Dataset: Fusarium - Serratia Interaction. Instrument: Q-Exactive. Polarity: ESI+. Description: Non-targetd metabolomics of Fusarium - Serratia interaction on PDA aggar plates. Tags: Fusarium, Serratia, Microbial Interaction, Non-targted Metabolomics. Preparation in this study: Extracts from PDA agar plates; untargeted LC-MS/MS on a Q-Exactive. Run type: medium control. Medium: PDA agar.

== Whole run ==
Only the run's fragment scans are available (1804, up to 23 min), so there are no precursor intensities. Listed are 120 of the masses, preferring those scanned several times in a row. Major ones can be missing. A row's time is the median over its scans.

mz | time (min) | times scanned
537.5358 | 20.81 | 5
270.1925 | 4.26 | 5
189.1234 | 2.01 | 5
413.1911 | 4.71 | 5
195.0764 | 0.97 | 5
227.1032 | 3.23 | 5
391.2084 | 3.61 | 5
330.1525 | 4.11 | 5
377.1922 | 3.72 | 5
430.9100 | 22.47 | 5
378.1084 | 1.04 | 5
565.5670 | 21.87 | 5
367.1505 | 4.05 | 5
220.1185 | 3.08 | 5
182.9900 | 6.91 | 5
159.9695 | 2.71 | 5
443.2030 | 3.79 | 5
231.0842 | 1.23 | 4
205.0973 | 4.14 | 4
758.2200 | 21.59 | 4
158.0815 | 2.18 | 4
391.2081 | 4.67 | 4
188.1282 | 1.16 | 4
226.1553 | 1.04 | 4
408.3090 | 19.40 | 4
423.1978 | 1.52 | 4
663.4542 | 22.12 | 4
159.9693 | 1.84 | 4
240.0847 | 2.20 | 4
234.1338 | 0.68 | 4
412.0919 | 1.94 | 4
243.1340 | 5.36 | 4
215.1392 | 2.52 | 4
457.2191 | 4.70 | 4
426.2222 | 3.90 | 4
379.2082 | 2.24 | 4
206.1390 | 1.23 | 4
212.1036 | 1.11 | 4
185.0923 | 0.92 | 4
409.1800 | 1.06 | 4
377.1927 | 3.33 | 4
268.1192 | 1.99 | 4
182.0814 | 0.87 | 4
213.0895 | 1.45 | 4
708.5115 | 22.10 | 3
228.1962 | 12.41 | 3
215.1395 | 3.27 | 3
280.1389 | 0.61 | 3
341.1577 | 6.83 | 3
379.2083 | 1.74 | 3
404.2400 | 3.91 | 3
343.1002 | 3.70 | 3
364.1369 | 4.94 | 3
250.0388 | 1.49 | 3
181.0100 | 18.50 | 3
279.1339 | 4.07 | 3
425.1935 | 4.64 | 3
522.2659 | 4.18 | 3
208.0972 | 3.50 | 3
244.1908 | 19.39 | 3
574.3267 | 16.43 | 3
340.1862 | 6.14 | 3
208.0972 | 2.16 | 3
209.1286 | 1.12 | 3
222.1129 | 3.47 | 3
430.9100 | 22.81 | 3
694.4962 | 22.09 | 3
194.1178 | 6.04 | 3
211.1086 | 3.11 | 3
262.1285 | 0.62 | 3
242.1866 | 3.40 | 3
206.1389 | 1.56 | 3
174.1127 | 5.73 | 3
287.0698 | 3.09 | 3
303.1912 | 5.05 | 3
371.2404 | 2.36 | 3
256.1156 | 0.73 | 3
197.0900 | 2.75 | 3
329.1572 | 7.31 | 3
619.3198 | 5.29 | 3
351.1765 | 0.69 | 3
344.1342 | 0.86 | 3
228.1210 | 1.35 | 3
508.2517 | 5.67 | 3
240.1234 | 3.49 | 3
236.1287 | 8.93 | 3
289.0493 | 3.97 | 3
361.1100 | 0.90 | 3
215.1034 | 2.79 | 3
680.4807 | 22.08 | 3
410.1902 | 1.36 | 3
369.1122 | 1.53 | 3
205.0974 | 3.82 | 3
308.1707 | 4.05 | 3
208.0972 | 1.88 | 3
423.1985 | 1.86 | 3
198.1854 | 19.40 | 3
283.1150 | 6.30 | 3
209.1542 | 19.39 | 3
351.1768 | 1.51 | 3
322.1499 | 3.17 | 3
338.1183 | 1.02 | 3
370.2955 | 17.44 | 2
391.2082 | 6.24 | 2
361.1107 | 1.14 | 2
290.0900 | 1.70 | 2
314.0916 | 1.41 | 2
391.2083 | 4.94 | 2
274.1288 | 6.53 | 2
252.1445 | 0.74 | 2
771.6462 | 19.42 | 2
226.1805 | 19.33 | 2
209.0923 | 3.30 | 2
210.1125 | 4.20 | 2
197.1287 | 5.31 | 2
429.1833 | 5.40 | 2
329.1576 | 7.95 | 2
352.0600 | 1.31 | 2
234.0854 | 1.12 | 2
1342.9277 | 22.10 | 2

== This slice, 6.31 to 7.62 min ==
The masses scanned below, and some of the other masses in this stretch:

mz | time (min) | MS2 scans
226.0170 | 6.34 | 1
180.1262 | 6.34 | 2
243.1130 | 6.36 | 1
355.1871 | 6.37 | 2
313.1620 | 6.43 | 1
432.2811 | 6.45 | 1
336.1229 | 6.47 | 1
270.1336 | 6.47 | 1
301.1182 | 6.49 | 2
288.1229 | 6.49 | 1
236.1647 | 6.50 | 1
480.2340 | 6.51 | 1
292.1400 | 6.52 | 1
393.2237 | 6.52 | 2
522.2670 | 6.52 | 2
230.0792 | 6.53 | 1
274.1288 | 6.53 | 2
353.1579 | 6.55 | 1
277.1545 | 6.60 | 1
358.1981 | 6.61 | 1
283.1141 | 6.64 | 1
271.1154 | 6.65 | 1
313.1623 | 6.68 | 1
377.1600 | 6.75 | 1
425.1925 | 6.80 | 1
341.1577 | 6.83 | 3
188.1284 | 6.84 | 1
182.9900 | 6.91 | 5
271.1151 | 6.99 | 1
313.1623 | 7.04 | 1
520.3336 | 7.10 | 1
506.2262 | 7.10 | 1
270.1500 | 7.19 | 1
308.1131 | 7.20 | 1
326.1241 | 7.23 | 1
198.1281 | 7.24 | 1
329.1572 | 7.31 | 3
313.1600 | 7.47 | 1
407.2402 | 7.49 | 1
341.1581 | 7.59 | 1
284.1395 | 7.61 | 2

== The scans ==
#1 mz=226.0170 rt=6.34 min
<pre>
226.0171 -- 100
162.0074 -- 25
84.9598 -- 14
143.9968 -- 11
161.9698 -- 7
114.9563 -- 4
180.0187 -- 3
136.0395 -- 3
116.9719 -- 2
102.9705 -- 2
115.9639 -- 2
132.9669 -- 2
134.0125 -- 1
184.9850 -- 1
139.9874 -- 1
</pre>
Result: Likely calcium adduct ion: CaC3H12N3O4S+.

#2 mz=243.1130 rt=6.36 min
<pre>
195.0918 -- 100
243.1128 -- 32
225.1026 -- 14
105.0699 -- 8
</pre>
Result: [M+H]+ of C14H14N2O2; best candidate, uncertain: Fusarindole C, OCCC(O)c1nccc2c1[nH]c1ccccc12.
Ranked candidates for C14H14N2O2 [M+H]+: Fusarindole C, OCCC(O)c1nccc2c1[nH]c1ccccc12 0.67; not listed 0.33
Peaks: 105.0699 = C8H9+ loss of C6H6N2O2; 195.0918 = C13H11N2+ loss of CH4O2; 225.1026 = C14H13N2O+ loss of H2O; 243.1128 = C14H15N2O2+ (precursor)

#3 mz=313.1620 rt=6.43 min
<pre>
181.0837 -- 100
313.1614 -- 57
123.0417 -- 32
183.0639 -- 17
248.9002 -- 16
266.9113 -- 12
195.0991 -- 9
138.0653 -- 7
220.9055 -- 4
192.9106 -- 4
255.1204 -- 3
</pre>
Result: C14H26NaO6+; most likely C14H26O6 as [M+Na]+. No structure assigned.
Peaks: 123.0417 = C5H8NaO2+ loss of C9H18O4; 181.0837 = C8H14NaO3+ loss of C6H12O3; 183.0639 = C7H12NaO4+ loss of C7H14O2; 195.0991 = C9H16NaO3+ loss of C5H10O3; 313.1614 = C14H26NaO6+ (precursor)

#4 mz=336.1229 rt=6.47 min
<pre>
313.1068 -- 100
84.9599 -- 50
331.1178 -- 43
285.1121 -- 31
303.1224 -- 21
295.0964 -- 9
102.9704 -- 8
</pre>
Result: Likely calcium adduct ion: CaC14H22N3O4+.

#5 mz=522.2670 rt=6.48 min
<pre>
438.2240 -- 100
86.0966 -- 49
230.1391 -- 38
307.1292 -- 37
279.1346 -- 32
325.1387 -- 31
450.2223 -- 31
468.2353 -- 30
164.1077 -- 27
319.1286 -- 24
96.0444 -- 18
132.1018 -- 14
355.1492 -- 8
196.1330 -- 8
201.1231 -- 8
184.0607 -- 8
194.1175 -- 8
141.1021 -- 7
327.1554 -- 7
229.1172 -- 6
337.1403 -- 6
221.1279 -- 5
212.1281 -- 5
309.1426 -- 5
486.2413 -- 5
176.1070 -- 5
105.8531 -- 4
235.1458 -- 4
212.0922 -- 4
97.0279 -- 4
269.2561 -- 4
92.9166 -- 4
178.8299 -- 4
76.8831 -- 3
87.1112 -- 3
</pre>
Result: Neutral losses: 3 H2O to 468.2353. By mass alone: 164.1077 C10H14NO+, 96.0444 C5H6NO+, 86.0966 C5H12N+.

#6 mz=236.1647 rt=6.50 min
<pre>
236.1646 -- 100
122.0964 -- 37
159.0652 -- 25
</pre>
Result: C14H22NO2+; most likely C14H21NO2 as [M+H]+. No structure assigned.
Peaks: 122.0964 = C8H12N+ loss of C6H10O2; 236.1646 = C14H22NO2+ (precursor)

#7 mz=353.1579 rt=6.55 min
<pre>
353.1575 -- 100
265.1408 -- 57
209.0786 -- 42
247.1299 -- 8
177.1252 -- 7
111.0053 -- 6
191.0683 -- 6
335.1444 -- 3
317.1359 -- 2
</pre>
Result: C16H26NaO7+; most likely C16H26O7 as [M+Na]+. No structure assigned.
Peaks: 111.0053 = C3H4NaO3+; 177.1252 = C10H18NaO+ loss of C6H8O6; 191.0683 = C9H12NaO3+ loss of C7H14O4; 209.0786 = C9H14NaO4+ loss of C7H12O3; 247.1299 = C13H20NaO3+ loss of C3H6O4; 265.1408 = C13H22NaO4+ loss of C3H4O3; 353.1575 = C16H26NaO7+ (precursor)

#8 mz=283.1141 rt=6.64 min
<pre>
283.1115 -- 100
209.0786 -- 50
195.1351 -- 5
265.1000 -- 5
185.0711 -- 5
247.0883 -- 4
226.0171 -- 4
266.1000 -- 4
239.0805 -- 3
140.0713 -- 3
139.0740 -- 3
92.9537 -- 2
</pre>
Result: No annotation.

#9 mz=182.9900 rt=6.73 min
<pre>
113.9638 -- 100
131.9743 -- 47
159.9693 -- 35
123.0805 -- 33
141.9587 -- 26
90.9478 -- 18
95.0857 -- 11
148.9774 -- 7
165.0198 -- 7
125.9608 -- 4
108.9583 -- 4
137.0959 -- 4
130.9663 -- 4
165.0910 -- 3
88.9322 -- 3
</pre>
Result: Reads as inorganic or metal-containing ion.

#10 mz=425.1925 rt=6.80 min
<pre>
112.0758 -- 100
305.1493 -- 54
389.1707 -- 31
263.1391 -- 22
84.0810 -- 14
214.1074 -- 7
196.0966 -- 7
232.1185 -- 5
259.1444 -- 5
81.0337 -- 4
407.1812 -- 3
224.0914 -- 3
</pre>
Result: C20H29N2O8+; most likely C20H28N2O8 as [M+H]+. No structure assigned.
Ranked candidates for C20H28N2O8 [M+H]+: O=C(O)C(Cc1ccccc1)NC(=O)C1CCCN1CC1(O)OC(CO)C(O)C1O (in silico) 0.09; O=C(O)C(Cc1ccccc1)NC(=O)C1CCCN1CC(=O)C(O)C(O)C(O)CO (in silico) 0.06; not listed 0.85
Peaks: 81.0337 = C5H5O+; 84.0810 = C5H10N+; 112.0758 = C6H10NO+; 196.0966 = C10H14NO3+; 214.1074 = C10H16NO4+; 232.1185 = C10H18NO5+ loss of C10H11NO3; 259.1444 = C15H19N2O2+ loss of C5H10O6; 263.1391 = C14H19N2O3+ loss of C6H10O5; 305.1493 = C16H21N2O4+ loss of C4H8O4; 389.1707 = C20H25N2O6+ loss of 2 H2O

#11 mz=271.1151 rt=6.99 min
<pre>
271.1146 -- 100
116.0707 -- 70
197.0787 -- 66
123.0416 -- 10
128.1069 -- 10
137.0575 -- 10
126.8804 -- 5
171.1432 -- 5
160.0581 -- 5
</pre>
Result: By mass alone: 116.0707 C5H10NO2+.

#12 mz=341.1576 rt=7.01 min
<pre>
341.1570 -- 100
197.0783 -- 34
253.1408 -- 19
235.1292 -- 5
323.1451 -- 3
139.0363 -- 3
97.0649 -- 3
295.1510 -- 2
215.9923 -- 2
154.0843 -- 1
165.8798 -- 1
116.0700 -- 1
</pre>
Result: Best ion formula, uncertain: C15H26NaO7+.
Peaks: 97.0649 = C6H9O+; 139.0363 = C5H8NaO3+; 197.0783 = C8H14NaO4+ loss of C7H12O3; 253.1408 = C12H22NaO4+ loss of C3H4O3; 295.1510 = C14H24NaO5+ loss of CH2O2; 341.1570 = C15H26NaO7+ (precursor)

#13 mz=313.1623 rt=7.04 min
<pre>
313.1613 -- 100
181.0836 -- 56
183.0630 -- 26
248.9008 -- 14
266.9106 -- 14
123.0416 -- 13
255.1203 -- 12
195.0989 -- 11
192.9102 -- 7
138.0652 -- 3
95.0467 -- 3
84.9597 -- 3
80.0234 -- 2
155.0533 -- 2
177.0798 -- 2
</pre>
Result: C14H26NaO6+; most likely C14H26O6 as [M+Na]+. No structure assigned.
Peaks: 95.0467 = C4H8NaO+; 123.0416 = C5H8NaO2+ loss of C9H18O4; 181.0836 = C8H14NaO3+ loss of C6H12O3; 183.0630 = C7H12NaO4+ loss of C7H14O2; 195.0989 = C9H16NaO3+ loss of C5H10O3; 255.1203 = C11H20NaO5+ loss of C3H6O; 313.1613 = C14H26NaO6+ (precursor)

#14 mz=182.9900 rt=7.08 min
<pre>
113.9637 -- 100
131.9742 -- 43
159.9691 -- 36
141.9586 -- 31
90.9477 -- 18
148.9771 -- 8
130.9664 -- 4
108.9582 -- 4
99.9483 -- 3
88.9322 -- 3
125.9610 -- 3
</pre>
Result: Reads as inorganic or metal-containing ion.

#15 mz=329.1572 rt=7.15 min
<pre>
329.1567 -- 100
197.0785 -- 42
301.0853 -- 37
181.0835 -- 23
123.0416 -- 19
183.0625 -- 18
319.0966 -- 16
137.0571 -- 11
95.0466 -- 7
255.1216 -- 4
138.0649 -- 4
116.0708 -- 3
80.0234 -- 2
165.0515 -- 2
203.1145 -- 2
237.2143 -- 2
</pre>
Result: Best ion formula, uncertain: C14H26NaO7+.
Peaks: 95.0466 = C4H8NaO+; 123.0416 = C5H8NaO2+; 137.0571 = C6H10NaO2+ loss of C8H16O5; 165.0515 = C7H10NaO3+ loss of C7H16O4; 181.0835 = C8H14NaO3+ loss of C6H12O4; 183.0625 = C7H12NaO4+ loss of C7H14O3; 197.0785 = C8H14NaO4+ loss of C6H12O3; 329.1567 = C14H26NaO7+ (precursor)

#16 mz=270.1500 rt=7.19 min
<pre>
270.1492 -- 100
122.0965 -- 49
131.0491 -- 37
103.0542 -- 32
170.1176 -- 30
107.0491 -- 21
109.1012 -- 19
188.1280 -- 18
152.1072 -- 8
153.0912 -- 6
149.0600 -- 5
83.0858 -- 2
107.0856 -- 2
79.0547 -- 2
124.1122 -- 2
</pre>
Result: C17H20NO2+; most likely C17H19NO2 as [M+H]+. No structure assigned.
Peaks: 83.0858 = C6H11+ loss of C11H9NO2; 103.0542 = C8H7+ loss of C9H13NO2; 107.0491 = C7H7O+ loss of C10H13NO; 109.1012 = C8H13+ loss of C9H7NO2; 122.0965 = C8H12N+ loss of C9H8O2; 131.0491 = C9H7O+ loss of C8H13NO; 149.0600 = C9H9O2+ loss of C8H11N; 152.1072 = C9H14NO+ loss of C8H6O; 153.0912 = C9H13O2+ loss of C8H7N; 170.1176 = C9H16NO2+ loss of C8H4; 270.1492 = C17H20NO2+ (precursor)

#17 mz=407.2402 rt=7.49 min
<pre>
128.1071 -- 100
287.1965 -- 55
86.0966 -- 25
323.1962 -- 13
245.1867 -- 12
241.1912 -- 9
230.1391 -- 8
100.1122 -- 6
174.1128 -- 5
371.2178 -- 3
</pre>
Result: Formula candidates: C18H35N2O8+ 0.31. Neutral losses: C6H10O5 to 245.1867. By mass alone: 174.1128 C8H16NO3+, 128.1071 C7H14NO+, 100.1122 C6H14N+, 86.0966 C5H12N+.

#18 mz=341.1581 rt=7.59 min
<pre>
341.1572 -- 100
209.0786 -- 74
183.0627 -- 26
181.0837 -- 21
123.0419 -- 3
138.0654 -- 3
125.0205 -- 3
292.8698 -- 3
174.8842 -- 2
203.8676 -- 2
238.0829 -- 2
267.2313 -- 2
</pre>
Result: C15H26NaO7+; most likely C15H26O7 as [M+Na]+. No structure assigned.
Peaks: 181.0837 = C8H14NaO3+ loss of C7H12O4; 183.0627 = C7H12NaO4+ loss of C8H14O3; 209.0786 = C9H14NaO4+ loss of C6H12O3; 341.1572 = C15H26NaO7+ (precursor)

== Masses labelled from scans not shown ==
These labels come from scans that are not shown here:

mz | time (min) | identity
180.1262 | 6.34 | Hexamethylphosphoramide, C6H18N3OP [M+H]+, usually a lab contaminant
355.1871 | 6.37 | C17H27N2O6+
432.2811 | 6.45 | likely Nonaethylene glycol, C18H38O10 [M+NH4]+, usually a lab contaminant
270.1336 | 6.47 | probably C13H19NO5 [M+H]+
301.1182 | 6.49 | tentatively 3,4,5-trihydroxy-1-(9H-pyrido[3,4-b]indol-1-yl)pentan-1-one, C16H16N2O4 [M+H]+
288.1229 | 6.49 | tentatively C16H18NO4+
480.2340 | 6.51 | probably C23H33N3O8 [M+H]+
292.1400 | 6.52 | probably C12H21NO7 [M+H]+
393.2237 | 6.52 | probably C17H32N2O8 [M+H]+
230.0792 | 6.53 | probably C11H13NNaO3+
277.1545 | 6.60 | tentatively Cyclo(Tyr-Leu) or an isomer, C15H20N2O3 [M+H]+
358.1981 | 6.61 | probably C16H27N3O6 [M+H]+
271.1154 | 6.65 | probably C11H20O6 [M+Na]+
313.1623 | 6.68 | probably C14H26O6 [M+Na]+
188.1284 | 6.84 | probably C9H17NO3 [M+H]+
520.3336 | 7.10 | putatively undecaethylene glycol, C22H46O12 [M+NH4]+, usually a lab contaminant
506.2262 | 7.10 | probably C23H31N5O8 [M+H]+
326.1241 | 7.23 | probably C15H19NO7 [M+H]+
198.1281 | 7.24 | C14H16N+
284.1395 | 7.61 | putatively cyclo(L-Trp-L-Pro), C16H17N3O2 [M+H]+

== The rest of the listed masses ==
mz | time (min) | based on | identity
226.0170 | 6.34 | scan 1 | probably a calcium adduct ion
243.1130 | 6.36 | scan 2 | tentatively Fusarindole C, C14H14N2O2 [M+H]+
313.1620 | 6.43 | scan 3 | probably C14H26O6 [M+Na]+
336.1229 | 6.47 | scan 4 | probably a calcium adduct ion
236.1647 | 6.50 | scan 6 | probably C14H21NO2 [M+H]+
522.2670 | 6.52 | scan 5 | unassigned
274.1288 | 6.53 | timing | probably [M+H-H2O]+ of the molecule that gives 292.1400 (C12H21NO7)
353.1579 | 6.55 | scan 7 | probably C16H26O7 [M+Na]+
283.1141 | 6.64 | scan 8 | unassigned
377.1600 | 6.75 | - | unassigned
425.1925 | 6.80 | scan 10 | probably C20H28N2O8 [M+H]+
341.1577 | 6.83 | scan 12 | tentatively C15H26NaO7+
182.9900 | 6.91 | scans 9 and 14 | probably an inorganic or metal-containing ion
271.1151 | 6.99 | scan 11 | unassigned
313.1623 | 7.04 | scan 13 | probably C14H26O6 [M+Na]+
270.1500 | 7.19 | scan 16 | probably C17H19NO2 [M+H]+
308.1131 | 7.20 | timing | probably [M+H-H2O]+ of the molecule that gives 326.1241 (C15H19NO7)
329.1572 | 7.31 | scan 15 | tentatively C14H26NaO7+
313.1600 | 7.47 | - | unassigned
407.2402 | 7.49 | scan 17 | unassigned
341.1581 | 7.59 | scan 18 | probably C15H26O7 [M+Na]+

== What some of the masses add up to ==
- At 6.52 min, 2 masses probably come from one molecule, C12H21NO7: 292.1400 [M+H]+ and 274.1288 [M+H-H2O]+.
- At 7.23 min, 2 masses probably come from one molecule, C15H19NO7: 326.1241 [M+H]+ and 308.1131 [M+H-H2O]+.